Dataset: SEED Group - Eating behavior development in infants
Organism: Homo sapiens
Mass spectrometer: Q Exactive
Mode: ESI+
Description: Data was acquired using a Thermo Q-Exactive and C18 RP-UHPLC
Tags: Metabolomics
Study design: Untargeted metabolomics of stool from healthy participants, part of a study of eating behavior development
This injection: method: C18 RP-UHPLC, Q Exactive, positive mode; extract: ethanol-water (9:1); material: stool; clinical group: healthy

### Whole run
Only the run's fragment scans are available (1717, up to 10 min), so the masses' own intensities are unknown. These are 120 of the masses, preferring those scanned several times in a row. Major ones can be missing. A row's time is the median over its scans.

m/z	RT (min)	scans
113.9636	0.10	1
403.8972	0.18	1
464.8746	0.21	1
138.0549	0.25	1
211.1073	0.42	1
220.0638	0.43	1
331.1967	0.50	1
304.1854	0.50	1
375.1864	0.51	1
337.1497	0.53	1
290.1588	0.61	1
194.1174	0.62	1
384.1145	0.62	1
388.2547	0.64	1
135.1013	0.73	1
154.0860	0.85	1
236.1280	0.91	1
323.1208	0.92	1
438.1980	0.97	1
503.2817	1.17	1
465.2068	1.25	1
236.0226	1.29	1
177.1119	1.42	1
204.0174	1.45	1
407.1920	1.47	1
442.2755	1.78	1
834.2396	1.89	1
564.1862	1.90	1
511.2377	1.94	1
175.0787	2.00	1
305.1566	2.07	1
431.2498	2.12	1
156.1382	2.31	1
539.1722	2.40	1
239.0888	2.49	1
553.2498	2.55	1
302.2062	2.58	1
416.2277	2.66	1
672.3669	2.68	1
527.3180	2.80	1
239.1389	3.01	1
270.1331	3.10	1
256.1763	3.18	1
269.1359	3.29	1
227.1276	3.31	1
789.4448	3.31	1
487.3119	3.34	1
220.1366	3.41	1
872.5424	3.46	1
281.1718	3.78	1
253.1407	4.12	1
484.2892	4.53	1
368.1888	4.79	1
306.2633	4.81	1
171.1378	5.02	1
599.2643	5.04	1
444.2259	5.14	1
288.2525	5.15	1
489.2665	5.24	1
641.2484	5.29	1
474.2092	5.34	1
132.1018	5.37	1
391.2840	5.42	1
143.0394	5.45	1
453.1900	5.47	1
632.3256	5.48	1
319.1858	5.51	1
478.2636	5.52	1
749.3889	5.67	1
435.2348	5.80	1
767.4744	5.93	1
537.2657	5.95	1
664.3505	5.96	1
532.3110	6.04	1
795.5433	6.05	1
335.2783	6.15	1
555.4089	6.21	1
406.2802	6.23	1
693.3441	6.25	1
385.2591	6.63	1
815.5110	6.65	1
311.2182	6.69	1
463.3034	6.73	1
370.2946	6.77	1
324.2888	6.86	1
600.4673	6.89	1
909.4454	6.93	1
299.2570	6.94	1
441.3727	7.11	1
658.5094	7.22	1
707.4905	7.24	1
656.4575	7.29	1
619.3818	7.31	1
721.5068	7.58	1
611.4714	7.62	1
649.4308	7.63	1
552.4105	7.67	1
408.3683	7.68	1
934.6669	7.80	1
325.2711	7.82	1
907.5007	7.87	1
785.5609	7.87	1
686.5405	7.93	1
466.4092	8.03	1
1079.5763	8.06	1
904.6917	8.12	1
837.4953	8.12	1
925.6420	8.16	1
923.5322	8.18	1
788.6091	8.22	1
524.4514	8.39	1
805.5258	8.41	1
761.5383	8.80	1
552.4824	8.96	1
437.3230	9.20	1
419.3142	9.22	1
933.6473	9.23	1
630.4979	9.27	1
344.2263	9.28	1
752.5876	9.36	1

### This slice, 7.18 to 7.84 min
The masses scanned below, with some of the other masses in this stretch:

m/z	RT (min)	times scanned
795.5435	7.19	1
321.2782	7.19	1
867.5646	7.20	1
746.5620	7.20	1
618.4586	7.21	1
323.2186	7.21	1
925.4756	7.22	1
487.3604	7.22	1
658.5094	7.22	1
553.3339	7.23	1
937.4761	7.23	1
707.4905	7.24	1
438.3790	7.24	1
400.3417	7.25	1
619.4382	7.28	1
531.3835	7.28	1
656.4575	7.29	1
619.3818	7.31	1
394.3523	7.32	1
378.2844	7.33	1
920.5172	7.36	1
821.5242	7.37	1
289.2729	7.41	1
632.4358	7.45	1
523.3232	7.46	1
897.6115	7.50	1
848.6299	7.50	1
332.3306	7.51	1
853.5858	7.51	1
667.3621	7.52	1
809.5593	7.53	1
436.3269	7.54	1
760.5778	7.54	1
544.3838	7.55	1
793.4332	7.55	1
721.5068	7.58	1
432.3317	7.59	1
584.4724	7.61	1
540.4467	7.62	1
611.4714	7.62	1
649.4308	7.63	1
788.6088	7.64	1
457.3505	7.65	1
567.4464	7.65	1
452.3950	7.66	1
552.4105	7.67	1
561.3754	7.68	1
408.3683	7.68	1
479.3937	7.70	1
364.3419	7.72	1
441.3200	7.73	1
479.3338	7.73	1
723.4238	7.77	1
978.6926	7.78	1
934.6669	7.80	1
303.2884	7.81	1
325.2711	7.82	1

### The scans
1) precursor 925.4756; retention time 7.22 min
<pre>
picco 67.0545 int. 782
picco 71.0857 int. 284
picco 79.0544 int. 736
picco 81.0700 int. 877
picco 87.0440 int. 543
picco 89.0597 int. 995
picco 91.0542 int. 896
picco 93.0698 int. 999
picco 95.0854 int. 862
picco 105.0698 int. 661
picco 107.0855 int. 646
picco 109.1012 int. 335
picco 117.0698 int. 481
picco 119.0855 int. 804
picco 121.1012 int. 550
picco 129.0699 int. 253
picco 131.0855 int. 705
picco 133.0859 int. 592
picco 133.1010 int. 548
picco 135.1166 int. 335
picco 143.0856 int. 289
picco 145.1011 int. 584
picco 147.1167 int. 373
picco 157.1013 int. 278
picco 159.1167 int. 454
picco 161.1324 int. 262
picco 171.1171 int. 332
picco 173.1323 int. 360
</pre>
Low-mass fragments fit 173.1323 C13H17+, 171.1171 C13H15+, 161.1324 C12H17+, 159.1167 C12H15+, 157.1013 C12H13+, 147.1167 C11H15+, 145.1011 C11H13+, 143.0856 C11H11+, 135.1166 C10H15+, 131.0855 C10H11+, 129.0699 C10H9+, 121.1012 C9H13+, 119.0855 C9H11+, 117.0698 C9H9+, 109.1012 C8H13+, 107.0855 C8H11+, 105.0698 C8H9+, 95.0854 C7H11+, 93.0698 C7H9+, 91.0542 C7H7+, 89.0597 C4H9O2+, 87.0440 C4H7O2+, 81.0700 C6H9+, 79.0544 C6H7+, 71.0857 C5H11+, 67.0545 C5H7+. Possible markers: 91.0542 (benzyl or tropylium), 89.0597 (polyethylene glycol unit). No formula scored well. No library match.

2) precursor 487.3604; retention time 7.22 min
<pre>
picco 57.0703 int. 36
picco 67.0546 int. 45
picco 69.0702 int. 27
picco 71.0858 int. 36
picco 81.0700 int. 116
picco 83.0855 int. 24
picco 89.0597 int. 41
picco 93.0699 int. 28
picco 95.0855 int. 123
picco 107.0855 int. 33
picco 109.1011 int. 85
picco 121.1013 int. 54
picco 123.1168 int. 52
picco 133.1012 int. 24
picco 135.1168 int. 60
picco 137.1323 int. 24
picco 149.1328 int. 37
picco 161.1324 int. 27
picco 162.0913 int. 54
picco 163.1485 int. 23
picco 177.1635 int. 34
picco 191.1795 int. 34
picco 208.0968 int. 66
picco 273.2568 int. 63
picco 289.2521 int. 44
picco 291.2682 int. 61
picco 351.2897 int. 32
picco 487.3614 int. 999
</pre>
Likely formula C25H52O7 ([M+Na]+, ion C25H52NaO7+). Estimated probability 0.87. Class: Organooxygen compounds. Another ion of the same compound would help confirm this.
Assigned peaks: 57.0703 C4H9+; 67.0546 C5H7+; 69.0702 C5H9+; 71.0858 C5H11+; 81.0700 C6H9+; 83.0855 C6H11+; 93.0699 C7H9+; 95.0855 C7H11+; 107.0855 C8H11+; 109.1011 C8H13+; 121.1013 C9H13+; 123.1168 C9H15+; 135.1168 C10H15+; 137.1323 C10H17+; 149.1328 C11H17+; 161.1324 C12H17+; 163.1485 C12H19+; 177.1635 C13H21+; 191.1795 C14H23+; 351.2897 C22H39O3+; 487.3614 C25H52NaO7+ (precursor)

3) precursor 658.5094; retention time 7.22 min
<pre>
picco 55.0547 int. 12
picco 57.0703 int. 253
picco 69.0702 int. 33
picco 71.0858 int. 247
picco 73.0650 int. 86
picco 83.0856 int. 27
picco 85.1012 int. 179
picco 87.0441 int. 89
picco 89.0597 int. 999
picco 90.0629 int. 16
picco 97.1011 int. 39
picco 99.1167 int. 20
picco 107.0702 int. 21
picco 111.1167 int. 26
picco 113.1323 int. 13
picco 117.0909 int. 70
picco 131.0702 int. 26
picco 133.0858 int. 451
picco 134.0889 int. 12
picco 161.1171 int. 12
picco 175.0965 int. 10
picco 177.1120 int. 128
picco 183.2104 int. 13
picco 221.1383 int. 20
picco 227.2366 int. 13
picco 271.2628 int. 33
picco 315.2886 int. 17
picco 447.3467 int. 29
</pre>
[M+NH4]+ of C33H68O11; a weak lead is C13-Alcohol-10-ethoxylate, CCCCCCCCCCCCCOCCOCCOCCOCCOCCOCCOCCOCCOCCOCCO or something close to it. Estimated probability 0.53.
Assigned peaks: 57.0703 C4H9+; 71.0858 C5H11+; 73.0650 C4H9O+; 85.1012 C6H13+; 87.0441 C4H7O2+; 89.0597 C4H9O2+; 117.0909 C6H13O2+; 177.1120 C8H17O4+
Chance of each structure for C33H68O11 [M+NH4]+: C13-Alcohol-10-ethoxylate, CCCCCCCCCCCCCOCCOCCOCCOCCOCCOCCOCCOCCOCCOCCO 0.38; CC(C)CCCCCCCCCCOCCOCCOCCOCCOCCOCCOCCOCCOCCOCCO 0.04; other 0.58

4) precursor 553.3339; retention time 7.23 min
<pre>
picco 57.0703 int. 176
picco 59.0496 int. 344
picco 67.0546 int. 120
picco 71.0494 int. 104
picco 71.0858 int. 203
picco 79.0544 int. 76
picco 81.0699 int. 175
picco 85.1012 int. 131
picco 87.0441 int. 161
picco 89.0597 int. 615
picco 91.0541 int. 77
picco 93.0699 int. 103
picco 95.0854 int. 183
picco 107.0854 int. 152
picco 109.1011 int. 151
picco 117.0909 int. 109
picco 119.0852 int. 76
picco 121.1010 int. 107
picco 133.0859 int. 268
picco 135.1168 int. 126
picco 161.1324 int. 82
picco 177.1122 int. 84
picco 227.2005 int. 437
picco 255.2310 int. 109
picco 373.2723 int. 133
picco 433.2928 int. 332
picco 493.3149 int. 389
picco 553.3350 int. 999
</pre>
Likely formula C28H50O9 ([M+Na]+, ion C28H50NaO9+). Estimated probability 0.77.
Assigned peaks: 57.0703 C4H9+; 59.0496 C3H7O+; 67.0546 C5H7+; 71.0494 C4H7O+; 71.0858 C5H11+; 79.0544 C6H7+; 81.0699 C6H9+; 85.1012 C6H13+; 87.0441 C4H7O2+; 89.0597 C4H9O2+; 91.0541 C7H7+; 93.0699 C7H9+; 95.0854 C7H11+; 107.0854 C8H11+; 109.1011 C8H13+; 117.0909 C6H13O2+; 119.0852 C9H11+; 121.1010 C9H13+; 135.1168 C10H15+; 161.1324 C12H17+; 177.1122 C8H17O4+; 227.2005 C14H27O2+; 255.2310 C16H31O2+; 373.2723 C22H38NaO3+ loss of C6H12O6; 553.3350 C28H50NaO9+ (precursor)

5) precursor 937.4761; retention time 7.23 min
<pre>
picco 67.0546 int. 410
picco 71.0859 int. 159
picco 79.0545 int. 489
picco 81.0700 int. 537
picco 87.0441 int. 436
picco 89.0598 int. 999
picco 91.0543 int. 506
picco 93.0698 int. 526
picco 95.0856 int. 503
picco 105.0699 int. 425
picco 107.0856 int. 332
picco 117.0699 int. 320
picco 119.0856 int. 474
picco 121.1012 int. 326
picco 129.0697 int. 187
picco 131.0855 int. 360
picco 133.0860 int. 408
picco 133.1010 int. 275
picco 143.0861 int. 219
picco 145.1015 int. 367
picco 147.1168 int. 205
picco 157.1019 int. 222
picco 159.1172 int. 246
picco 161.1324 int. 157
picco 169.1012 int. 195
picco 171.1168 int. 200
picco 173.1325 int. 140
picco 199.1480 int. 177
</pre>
Low-mass fragments fit 173.1325 C13H17+, 171.1168 C13H15+, 169.1012 C13H13+, 161.1324 C12H17+, 159.1172 C12H15+, 157.1019 C12H13+, 147.1168 C11H15+, 145.1015 C11H13+, 143.0861 C11H11+, 131.0855 C10H11+, 129.0697 C10H9+, 121.1012 C9H13+, 119.0856 C9H11+, 117.0699 C9H9+, 107.0856 C8H11+, 105.0699 C8H9+, 95.0856 C7H11+, 93.0698 C7H9+, 91.0543 C7H7+, 89.0598 C4H9O2+, 87.0441 C4H7O2+, 81.0700 C6H9+, 79.0545 C6H7+, 71.0859 C5H11+, 67.0546 C5H7+. Possible markers: 91.0543 (benzyl or tropylium), 89.0598 (polyethylene glycol unit). No formula scored well. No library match.

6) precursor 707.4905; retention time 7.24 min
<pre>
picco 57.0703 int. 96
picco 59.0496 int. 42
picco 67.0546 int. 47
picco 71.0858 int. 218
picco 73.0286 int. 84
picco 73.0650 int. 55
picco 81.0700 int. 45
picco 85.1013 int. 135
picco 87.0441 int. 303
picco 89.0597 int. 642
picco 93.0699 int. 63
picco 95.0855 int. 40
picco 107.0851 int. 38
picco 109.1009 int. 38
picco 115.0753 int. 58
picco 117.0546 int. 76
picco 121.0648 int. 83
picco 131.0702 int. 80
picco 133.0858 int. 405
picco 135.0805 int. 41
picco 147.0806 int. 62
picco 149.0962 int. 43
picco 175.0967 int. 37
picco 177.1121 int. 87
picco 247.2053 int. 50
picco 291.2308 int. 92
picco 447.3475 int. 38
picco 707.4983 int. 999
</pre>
Low-mass fragments fit 149.0962 C10H13O+, 135.0805 C9H11O+, 131.0702 C6H11O3+, 121.0648 C8H9O+, 117.0546 C5H9O3+, 115.0753 C6H11O2+, 109.1009 C8H13+, 107.0851 C8H11+, 95.0855 C7H11+, 93.0699 C7H9+, 89.0597 C4H9O2+, 87.0441 C4H7O2+, 85.1013 C6H13+, 81.0700 C6H9+, 73.0650 C4H9O+, 73.0286 C3H5O2+, 71.0858 C5H11+, 67.0546 C5H7+, 59.0496 C3H7O+, 57.0703 C4H9+. Possible markers: 89.0597 (polyethylene glycol unit). Tentative formulas, best first: C37H71O12+ 0.24. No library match.

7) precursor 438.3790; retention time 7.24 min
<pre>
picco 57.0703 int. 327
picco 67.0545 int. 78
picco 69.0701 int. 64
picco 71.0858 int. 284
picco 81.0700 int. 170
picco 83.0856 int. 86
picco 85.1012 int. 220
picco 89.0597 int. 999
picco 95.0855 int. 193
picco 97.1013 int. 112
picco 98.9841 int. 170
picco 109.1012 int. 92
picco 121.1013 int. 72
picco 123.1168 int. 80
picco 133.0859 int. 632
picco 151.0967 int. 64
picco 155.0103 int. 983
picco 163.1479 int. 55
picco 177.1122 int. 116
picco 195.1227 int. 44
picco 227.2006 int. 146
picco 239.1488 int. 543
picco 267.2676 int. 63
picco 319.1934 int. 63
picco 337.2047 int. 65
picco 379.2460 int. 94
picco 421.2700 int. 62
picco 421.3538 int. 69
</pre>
Likely formula C23H48O6 ([M+NH4]+, ion C23H52NO6+). Estimated probability 0.91. Class: Organooxygen compounds. This scan alone may not settle the call.
Assigned peaks: 57.0703 C4H9+; 67.0545 C5H7+; 69.0701 C5H9+; 71.0858 C5H11+; 81.0700 C6H9+; 83.0856 C6H11+; 85.1012 C6H13+; 95.0855 C7H11+; 97.1013 C7H13+; 109.1012 C8H13+; 121.1013 C9H13+; 123.1168 C9H15+; 151.0967 C6H15O4+; 163.1479 C12H19+; 195.1227 C8H19O5+; 227.2006 C14H27O2+; 239.1488 C10H23O6+ loss of C13H29N; 421.3538 C23H49O6+ loss of NH3

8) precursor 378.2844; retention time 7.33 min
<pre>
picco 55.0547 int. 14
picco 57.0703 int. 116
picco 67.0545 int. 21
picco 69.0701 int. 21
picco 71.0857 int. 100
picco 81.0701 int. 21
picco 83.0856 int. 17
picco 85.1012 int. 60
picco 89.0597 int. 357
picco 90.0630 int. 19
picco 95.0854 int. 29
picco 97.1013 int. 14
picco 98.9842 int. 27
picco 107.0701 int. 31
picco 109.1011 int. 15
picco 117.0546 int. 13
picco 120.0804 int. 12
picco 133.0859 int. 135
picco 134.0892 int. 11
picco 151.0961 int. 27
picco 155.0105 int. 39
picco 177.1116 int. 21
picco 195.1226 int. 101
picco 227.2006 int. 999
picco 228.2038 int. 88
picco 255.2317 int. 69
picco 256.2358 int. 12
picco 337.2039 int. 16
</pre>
Likely formula C19H36O6 ([M+NH4]+, ion C19H40NO6+). Estimated probability 0.91.
Assigned peaks: 57.0703 C4H9+; 71.0857 C5H11+; 85.1012 C6H13+; 89.0597 C4H9O2+; 195.1226 C8H19O5+ loss of C11H21NO; 227.2006 C14H27O2+ loss of C5H13NO4; 255.2317 C16H31O2+ loss of C3H9NO4
Chance of each structure for C19H36O6 [M+NH4]+: 3-[2-(2-dodecanoyloxyethoxy)ethoxy]propanoic acid, CCCCCCCCCCCC(=O)OCCOCCOCCC(=O)O 0.33; 2-[2-(2-methoxy-2-oxoethoxy)ethoxy]ethyl dodecanoate, CCCCCCCCCCCC(=O)OCCOCCOCC(=O)OC 0.13; other 0.54

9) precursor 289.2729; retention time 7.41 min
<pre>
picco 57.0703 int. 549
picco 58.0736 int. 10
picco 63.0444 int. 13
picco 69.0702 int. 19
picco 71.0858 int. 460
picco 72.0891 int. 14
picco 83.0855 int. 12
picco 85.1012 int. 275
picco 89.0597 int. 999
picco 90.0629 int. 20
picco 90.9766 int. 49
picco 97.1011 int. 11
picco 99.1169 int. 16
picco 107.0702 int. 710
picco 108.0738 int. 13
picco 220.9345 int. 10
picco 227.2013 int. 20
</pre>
Likely formula C17H36O3 ([M+H]+, ion C17H37O3+). Estimated probability 1.00. Class: Organooxygen compounds.
Assigned peaks: 57.0703 C4H9+; 71.0858 C5H11+; 85.1012 C6H13+; 107.0702 C4H11O3+ loss of C13H26
Chance of each structure for C17H36O3 [M+H]+: 2-(2-tridecoxyethoxy)ethanol, CCCCCCCCCCCCCOCCOCCO 0.27; other 0.73

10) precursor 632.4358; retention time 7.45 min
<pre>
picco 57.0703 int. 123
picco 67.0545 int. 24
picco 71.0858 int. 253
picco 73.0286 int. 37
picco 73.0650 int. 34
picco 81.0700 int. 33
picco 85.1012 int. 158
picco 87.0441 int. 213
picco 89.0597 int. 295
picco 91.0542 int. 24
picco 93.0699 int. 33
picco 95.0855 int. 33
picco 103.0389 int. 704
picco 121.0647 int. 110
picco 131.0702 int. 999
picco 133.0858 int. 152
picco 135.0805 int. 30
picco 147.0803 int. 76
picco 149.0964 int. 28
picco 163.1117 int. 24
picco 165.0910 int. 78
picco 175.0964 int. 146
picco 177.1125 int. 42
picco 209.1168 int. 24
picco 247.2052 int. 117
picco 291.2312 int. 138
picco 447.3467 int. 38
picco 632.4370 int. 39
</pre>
Level 3: related to the [M+NH4]+ ion of Nonoxynol-9, CCCCCCCCCc1ccc(OCCOCCOCCOCCOCCOCCOCCOCCOCCO)cc1, with -H2 (-2.0157 Da). That gives C33H58O10 ([M+NH4]+). Treat the relationship as a lead only.
Assigned peaks: 57.0703 C4H9+; 71.0858 C5H11+; 85.1012 C6H13+; 87.0441 C4H7O2+; 89.0597 C4H9O2+; 91.0542 C7H7+; 93.0699 C7H9+; 121.0647 C8H9O+; 131.0702 C6H11O3+; 135.0805 C9H11O+; 147.0803 C10H11O+; 149.0964 C10H13O+; 163.1117 C11H15O+; 165.0910 C10H13O2+; 175.0964 C8H15O4+; 177.1125 C8H17O4+; 209.1168 C12H17O3+; 247.2052 C17H27O+; 291.2312 C19H31O2+; 632.4370 C33H62NO10+ (precursor)

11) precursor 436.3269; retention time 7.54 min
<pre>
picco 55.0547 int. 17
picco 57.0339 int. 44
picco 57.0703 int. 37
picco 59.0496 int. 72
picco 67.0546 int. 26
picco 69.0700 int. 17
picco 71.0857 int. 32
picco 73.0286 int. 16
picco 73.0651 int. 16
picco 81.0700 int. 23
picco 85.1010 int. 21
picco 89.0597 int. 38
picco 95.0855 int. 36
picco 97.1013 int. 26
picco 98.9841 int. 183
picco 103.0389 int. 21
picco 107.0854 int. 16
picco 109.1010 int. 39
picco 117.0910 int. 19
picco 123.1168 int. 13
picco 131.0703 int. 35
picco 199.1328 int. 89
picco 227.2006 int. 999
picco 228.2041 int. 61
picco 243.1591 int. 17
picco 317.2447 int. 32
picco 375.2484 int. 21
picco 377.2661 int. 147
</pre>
Tentative composition C22H46NO7+. This scan alone may not settle the call. Estimated probability 0.62.
Assigned peaks: 57.0339 C3H5O+; 59.0496 C3H7O+; 199.1328 C11H19O3+; 227.2006 C14H27O2+
Chance of each structure for C22H42O7 [M+NH4]+: CCCCCCCCCCCCCC(=O)OCCOCCOCCOCC(=O)O (in silico) 0.09; 2-[2-[2-(2-acetyloxyethoxy)ethoxy]ethoxy]ethyl dodecanoate, CCCCCCCCCCCC(=O)OCCOCCOCCOCCOC(C)=O 0.05; other 0.86

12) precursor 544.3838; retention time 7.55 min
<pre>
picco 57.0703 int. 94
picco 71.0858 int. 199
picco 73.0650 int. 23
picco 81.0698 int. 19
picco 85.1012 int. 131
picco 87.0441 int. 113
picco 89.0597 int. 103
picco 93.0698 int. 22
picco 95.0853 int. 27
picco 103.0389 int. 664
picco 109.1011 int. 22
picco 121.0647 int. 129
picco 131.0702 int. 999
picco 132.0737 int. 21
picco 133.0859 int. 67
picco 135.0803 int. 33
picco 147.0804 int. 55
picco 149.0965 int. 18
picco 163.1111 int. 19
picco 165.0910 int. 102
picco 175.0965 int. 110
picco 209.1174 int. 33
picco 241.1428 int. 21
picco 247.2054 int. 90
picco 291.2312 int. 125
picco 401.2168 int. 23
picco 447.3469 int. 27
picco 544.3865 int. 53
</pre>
Tentative composition C29H54NO8+. Estimated probability 0.83.
Assigned peaks: 57.0703 C4H9+; 71.0858 C5H11+; 85.1012 C6H13+; 87.0441 C4H7O2+; 103.0389 C4H7O3+; 121.0647 C8H9O+; 131.0702 C6H11O3+; 147.0804 C10H11O+; 165.0910 C10H13O2+; 175.0965 C8H15O4+; 247.2054 C17H27O+; 291.2312 C19H31O2+; 544.3865 C29H54NO8+ (precursor)

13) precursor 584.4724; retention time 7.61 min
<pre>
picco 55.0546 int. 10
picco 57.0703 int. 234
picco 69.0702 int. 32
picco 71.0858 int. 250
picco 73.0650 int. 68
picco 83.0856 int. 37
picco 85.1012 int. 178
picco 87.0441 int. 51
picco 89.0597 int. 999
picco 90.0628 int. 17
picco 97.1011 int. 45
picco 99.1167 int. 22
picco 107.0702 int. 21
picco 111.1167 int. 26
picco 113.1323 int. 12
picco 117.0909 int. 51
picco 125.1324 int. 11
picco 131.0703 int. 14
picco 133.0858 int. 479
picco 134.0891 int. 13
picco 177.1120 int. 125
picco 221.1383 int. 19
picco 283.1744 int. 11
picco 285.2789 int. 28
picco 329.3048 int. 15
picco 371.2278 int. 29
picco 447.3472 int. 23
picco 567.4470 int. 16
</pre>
[M+NH4]+ of C30H62O9; a weak lead is CCCCCCCCCCCCCCOCCOCCOCCOCCOCCOCCOCCOCCO or something close to it. Estimated probability 0.50. Class: Organooxygen compounds.
Assigned peaks: 57.0703 C4H9+; 71.0858 C5H11+; 73.0650 C4H9O+; 85.1012 C6H13+; 87.0441 C4H7O2+; 89.0597 C4H9O2+; 97.1011 C7H13+; 117.0909 C6H13O2+; 177.1120 C8H17O4+

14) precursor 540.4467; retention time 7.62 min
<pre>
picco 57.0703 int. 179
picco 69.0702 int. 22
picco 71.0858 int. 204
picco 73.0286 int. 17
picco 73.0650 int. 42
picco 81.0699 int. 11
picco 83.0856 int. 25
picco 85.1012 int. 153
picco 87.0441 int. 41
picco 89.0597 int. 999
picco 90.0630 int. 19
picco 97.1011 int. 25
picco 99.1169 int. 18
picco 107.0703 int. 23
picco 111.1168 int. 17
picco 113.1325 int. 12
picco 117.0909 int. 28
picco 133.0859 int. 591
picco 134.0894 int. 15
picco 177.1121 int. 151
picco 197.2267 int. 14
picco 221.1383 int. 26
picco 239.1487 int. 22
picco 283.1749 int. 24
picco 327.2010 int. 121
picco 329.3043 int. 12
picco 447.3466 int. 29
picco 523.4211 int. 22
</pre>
[M+NH4]+ of C28H58O8; a weak lead is CCCCCCCCCCCCCCOCCOCCOCCOCCOCCOCCOCCO or something close to it. Estimated probability 0.54. Class: Organooxygen compounds.
Assigned peaks: 57.0703 C4H9+; 71.0858 C5H11+; 73.0650 C4H9O+; 85.1012 C6H13+; 87.0441 C4H7O2+; 327.2010 C14H31O8+

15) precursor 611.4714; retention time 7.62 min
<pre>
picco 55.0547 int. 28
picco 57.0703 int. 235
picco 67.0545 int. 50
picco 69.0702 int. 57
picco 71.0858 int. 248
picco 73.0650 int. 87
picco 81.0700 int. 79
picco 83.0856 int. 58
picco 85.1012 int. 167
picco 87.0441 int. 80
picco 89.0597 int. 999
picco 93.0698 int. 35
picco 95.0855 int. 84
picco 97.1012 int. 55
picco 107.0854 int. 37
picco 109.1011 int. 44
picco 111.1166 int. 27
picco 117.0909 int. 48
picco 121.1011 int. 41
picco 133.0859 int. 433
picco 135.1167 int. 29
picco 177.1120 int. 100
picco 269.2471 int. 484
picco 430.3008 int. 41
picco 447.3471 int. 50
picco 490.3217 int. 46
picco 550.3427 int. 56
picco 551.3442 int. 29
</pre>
[M+H]+ of C32H66O10; a weak lead is CCCCCCCCCCCCCCOCCOCCOCCOCCOCCOCCOCCOCCOCCO or something close to it. Estimated probability 0.52. Class: Organooxygen compounds.
Assigned peaks: 57.0703 C4H9+; 67.0545 C5H7+; 69.0702 C5H9+; 71.0858 C5H11+; 73.0650 C4H9O+; 81.0700 C6H9+; 83.0856 C6H11+; 85.1012 C6H13+; 87.0441 C4H7O2+; 89.0597 C4H9O2+; 95.0855 C7H11+; 97.1012 C7H13+; 109.1011 C8H13+; 117.0909 C6H13O2+; 121.1011 C9H13+; 177.1120 C8H17O4+; 269.2471 C17H33O2+

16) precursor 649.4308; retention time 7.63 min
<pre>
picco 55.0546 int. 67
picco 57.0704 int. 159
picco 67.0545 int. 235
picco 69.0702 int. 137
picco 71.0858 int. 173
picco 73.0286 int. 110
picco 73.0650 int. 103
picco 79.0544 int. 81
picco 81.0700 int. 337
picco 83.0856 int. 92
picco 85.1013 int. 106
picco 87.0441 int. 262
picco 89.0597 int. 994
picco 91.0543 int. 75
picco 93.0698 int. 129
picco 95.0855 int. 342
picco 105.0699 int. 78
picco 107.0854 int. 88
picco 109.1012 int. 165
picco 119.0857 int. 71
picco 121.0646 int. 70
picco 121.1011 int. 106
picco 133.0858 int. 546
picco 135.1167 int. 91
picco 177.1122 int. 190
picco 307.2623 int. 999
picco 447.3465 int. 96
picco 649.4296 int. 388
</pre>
Tentative formulas, best first: C37H61O9+ 0.74. The first would be C37H60O9 as [M+H]+. Assuming C37H61O9+: peaks explained: 447.3465 C28H47O4+, 307.2623 C20H35O2+, 135.1167 C10H15+, 121.1011 C9H13+, 121.0646 C8H9O+, 119.0857 C9H11+, 109.1012 C8H13+, 107.0854 C8H11+, 105.0699 C8H9+, 95.0855 C7H11+, 93.0698 C7H9+, 91.0543 C7H7+, 87.0441 C4H7O2+, 85.1013 C6H13+, 83.0856 C6H11+, 81.0700 C6H9+, 79.0544 C6H7+, 73.0650 C4H9O+, 73.0286 C3H5O2+, 71.0858 C5H11+, 69.0702 C5H9+, 67.0545 C5H7+, 57.0704 C4H9+, 55.0546 C4H7+. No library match.

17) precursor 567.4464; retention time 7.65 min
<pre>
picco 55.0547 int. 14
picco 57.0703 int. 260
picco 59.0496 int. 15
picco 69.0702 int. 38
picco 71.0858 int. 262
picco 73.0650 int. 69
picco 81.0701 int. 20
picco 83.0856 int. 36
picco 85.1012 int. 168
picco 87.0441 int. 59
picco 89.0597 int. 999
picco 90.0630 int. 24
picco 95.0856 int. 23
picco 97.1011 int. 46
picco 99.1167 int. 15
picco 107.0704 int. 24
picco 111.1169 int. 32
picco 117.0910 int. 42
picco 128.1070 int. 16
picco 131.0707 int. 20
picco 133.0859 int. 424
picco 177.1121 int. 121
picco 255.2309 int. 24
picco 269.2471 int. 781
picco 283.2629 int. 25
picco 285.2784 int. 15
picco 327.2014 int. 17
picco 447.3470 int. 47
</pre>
Comes out with scan 13, and together they fit one molecule, C30H62O9, as [M+NH4]+ there and [M+H]+ here. The ion is then C30H63O9+.
Assigned peaks: 57.0703 C4H9+; 71.0858 C5H11+; 73.0650 C4H9O+; 85.1012 C6H13+; 87.0441 C4H7O2+; 89.0597 C4H9O2+; 97.1011 C7H13+; 117.0910 C6H13O2+; 177.1121 C8H17O4+; 269.2471 C17H33O2+
Chance of each structure for C30H62O9 [M+H]+: CCCCCCCCCCCCCCOCCOCCOCCOCCOCCOCCOCCOCCO 0.51; other 0.49

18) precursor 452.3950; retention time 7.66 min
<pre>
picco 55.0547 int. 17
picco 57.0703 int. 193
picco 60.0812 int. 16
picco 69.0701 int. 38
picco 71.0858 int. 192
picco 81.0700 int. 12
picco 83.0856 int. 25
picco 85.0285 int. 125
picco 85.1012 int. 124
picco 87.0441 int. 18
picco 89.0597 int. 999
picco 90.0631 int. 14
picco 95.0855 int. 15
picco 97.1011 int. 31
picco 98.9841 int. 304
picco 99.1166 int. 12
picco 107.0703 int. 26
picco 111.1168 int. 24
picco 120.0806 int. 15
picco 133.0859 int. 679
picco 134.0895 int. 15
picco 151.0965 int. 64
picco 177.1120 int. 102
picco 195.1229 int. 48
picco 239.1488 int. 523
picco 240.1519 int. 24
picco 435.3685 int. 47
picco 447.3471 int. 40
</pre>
Likely CCCCCCCCCCCCCCOCCOCCOCCOCCOCCO or a close isomer (C24H50O6, [M+NH4]+). Estimated probability 0.73. Class: Organooxygen compounds.
Assigned peaks: 57.0703 C4H9+; 71.0858 C5H11+; 85.0285 C4H5O2+; 85.1012 C6H13+; 151.0965 C6H15O4+; 195.1229 C8H19O5+; 239.1488 C10H23O6+; 435.3685 C24H51O6+ loss of NH3

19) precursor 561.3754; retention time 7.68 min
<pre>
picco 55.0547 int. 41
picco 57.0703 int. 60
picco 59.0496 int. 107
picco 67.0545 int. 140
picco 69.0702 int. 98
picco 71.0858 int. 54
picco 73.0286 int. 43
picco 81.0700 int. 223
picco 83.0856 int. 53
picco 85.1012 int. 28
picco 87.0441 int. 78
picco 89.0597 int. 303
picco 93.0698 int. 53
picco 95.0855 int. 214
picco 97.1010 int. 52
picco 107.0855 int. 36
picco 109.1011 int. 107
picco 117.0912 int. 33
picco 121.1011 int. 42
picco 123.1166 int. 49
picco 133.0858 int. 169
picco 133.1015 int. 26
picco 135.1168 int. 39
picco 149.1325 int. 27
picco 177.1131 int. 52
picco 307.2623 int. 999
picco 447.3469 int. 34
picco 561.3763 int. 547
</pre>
Comes out with scan 14, and together they fit one molecule, C28H58O8, as [M+NH4]+ there and [M+K]+ here. The ion is then C28H58KO8+.
Assigned peaks: 55.0547 C4H7+; 57.0703 C4H9+; 59.0496 C3H7O+; 67.0545 C5H7+; 69.0702 C5H9+; 71.0858 C5H11+; 73.0286 C3H5O2+; 81.0700 C6H9+; 83.0856 C6H11+; 87.0441 C4H7O2+; 93.0698 C7H9+; 95.0855 C7H11+; 97.1010 C7H13+; 109.1011 C8H13+; 121.1011 C9H13+; 123.1166 C9H15+; 307.2623 C20H35O2+; 561.3763 C28H58KO8+ (precursor)

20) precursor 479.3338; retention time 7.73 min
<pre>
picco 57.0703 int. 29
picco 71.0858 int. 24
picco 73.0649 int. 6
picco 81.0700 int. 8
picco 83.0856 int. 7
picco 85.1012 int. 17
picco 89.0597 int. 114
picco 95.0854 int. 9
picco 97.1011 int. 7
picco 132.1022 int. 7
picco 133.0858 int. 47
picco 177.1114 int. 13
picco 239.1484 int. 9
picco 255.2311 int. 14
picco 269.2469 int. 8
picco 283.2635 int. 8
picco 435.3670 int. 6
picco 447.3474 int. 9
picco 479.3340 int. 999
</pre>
Elutes with scan 18, and together they fit one molecule, C24H50O6, as [M+NH4]+ there and [M+2Na-H]+ here. Without that clue: Composition C28H47O6+; not identified further. Estimated probability 0.95.
Assigned peaks: 57.0703 C4H9+; 71.0858 C5H11+; 73.0649 C4H9O+; 81.0700 C6H9+; 83.0856 C6H11+; 85.1012 C6H13+; 95.0854 C7H11+; 97.1011 C7H13+; 239.1484 C10H23O6+; 255.2311 C16H31O2+; 269.2469 C17H33O2+; 283.2635 C18H35O2+ loss of C10H12O4; 479.3340 C28H47O6+ (precursor)

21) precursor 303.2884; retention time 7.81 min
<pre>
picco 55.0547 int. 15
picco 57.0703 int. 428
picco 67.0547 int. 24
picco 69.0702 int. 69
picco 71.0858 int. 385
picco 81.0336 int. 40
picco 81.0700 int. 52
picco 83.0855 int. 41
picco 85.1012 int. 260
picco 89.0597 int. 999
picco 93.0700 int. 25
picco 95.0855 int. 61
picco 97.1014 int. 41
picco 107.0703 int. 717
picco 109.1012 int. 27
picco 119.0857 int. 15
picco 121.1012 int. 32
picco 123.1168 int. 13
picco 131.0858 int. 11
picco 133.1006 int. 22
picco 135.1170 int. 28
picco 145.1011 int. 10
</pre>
[M+H]+ of C18H38O3; a weak lead is 2-(2-tetradecoxyethoxy)ethanol, CCCCCCCCCCCCCCOCCOCCO or something close to it. Estimated probability 0.57. Class: Organooxygen compounds.
Assigned peaks: 57.0703 C4H9+; 69.0702 C5H9+; 71.0858 C5H11+; 81.0700 C6H9+; 83.0855 C6H11+; 85.1012 C6H13+; 95.0855 C7H11+; 97.1014 C7H13+; 107.0703 C4H11O3+ loss of C14H28

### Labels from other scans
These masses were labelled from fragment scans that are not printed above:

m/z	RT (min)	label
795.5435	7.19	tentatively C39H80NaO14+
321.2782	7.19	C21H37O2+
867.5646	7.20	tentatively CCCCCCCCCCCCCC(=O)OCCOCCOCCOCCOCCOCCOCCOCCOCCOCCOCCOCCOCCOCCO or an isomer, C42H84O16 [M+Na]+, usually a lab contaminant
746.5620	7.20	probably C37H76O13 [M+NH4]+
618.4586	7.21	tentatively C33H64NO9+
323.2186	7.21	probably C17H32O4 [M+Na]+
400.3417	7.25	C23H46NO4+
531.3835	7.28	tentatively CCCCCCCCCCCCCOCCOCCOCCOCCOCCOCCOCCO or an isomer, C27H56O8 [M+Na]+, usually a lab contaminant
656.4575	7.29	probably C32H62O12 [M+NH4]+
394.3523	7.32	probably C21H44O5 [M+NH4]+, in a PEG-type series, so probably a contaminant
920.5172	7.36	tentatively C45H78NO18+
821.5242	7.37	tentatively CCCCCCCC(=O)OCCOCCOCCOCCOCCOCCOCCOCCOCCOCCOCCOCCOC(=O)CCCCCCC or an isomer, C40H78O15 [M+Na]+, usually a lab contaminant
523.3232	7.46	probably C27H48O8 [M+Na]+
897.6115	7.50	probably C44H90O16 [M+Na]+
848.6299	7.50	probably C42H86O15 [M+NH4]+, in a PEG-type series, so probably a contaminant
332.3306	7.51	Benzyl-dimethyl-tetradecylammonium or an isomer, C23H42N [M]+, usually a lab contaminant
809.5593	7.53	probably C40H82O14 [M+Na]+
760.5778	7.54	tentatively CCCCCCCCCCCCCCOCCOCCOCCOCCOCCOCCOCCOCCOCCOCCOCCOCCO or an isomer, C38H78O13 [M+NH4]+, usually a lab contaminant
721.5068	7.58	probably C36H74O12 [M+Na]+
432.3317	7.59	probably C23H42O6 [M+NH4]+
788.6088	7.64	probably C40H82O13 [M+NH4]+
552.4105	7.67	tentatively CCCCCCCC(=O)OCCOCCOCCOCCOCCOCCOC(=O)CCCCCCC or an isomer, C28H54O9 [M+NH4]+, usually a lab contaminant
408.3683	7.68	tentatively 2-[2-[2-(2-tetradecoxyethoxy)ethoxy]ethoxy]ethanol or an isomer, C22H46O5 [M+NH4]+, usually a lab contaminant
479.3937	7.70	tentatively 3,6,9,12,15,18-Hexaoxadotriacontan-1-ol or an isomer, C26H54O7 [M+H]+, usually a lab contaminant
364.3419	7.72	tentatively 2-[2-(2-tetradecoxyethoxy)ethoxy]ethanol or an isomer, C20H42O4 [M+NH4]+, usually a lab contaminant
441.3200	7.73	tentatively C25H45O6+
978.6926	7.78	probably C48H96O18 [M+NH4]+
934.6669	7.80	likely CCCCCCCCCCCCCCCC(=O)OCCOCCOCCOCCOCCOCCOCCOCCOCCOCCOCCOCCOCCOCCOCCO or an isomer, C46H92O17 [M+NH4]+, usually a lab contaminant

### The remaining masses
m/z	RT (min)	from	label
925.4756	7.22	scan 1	unassigned
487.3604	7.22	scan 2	probably C25H52O7 [M+Na]+
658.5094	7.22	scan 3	tentatively C13-Alcohol-10-ethoxylate or an isomer, C33H68O11 [M+NH4]+, usually a lab contaminant
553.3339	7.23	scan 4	probably C28H50O9 [M+Na]+
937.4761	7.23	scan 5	unassigned
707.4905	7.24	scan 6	unassigned
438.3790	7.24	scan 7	probably C23H48O6 [M+NH4]+, in a PEG-type series, so probably a contaminant
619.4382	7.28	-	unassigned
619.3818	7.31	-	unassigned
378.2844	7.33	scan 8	probably C19H36O6 [M+NH4]+
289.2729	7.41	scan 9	probably C17H36O3 [M+H]+
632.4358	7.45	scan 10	probably C33H58O10 [M+NH4]+
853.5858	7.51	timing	probably [M+Na]+ of the molecule that gives 848.6299 (C42H86O15), in a PEG-type series, so probably a contaminant
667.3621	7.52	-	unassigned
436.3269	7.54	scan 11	tentatively C22H46NO7+
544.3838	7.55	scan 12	tentatively C29H54NO8+
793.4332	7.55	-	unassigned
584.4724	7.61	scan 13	tentatively CCCCCCCCCCCCCCOCCOCCOCCOCCOCCOCCOCCOCCO or an isomer, C30H62O9 [M+NH4]+, usually a lab contaminant
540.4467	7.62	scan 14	tentatively CCCCCCCCCCCCCCOCCOCCOCCOCCOCCOCCOCCO or an isomer, C28H58O8 [M+NH4]+, usually a lab contaminant
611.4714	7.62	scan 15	tentatively CCCCCCCCCCCCCCOCCOCCOCCOCCOCCOCCOCCOCCOCCO or an isomer, C32H66O10 [M+H]+, usually a lab contaminant
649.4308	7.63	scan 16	unassigned
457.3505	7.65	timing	probably [M+Na]+ of the molecule that gives 452.3950 (likely CCCCCCCCCCCCCCOCCOCCOCCOCCOCCO or an isomer), usually a lab contaminant
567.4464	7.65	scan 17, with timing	probably [M+H]+ of the molecule that gives 584.4724 (tentatively CCCCCCCCCCCCCCOCCOCCOCCOCCOCCOCCOCCOCCO or an isomer), usually a lab contaminant
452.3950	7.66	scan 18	likely CCCCCCCCCCCCCCOCCOCCOCCOCCOCCO or an isomer, C24H50O6 [M+NH4]+, usually a lab contaminant
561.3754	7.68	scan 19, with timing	probably [M+K]+ of the molecule that gives 540.4467 (tentatively CCCCCCCCCCCCCCOCCOCCOCCOCCOCCOCCOCCO or an isomer), usually a lab contaminant
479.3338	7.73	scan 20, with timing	C28H47O6+, though it may just be [M+2Na-H]+ of the molecule that gives 452.3950 (likely CCCCCCCCCCCCCCOCCOCCOCCOCCOCCO or an isomer), usually a lab contaminant
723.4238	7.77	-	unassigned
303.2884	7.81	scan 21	tentatively 2-(2-tetradecoxyethoxy)ethanol or an isomer, C18H38O3 [M+H]+, usually a lab contaminant
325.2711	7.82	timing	probably [M+Na]+ of the molecule that gives 303.2884 (tentatively 2-(2-tetradecoxyethoxy)ethanol or an isomer), usually a lab contaminant

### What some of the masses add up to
- At 7.50 min, 2 masses probably come from one molecule, C42H86O15, in a PEG-type series, so probably a contaminant: 848.6299 [M+NH4]+ and 853.5858 [M+Na]+.
- At 7.61 min, 2 masses probably come from one molecule, tentatively CCCCCCCCCCCCCCOCCOCCOCCOCCOCCOCCOCCOCCO or an isomer (C30H62O9), usually a lab contaminant: 584.4724 [M+NH4]+ and 567.4464 [M+H]+.
- At 7.62 min, 2 masses probably come from one molecule, tentatively CCCCCCCCCCCCCCOCCOCCOCCOCCOCCOCCOCCO or an isomer (C28H58O8), usually a lab contaminant: 540.4467 [M+NH4]+ and 561.3754 [M+K]+.
- At 7.66 min, 2 masses probably come from one molecule, likely CCCCCCCCCCCCCCOCCOCCOCCOCCOCCO or an isomer (C24H50O6), usually a lab contaminant: 452.3950 [M+NH4]+ and 457.3505 [M+Na]+.
- At 7.81 min, 2 masses probably come from one molecule, tentatively 2-(2-tetradecoxyethoxy)ethanol or an isomer (C18H38O3), usually a lab contaminant: 303.2884 [M+H]+ and 325.2711 [M+Na]+.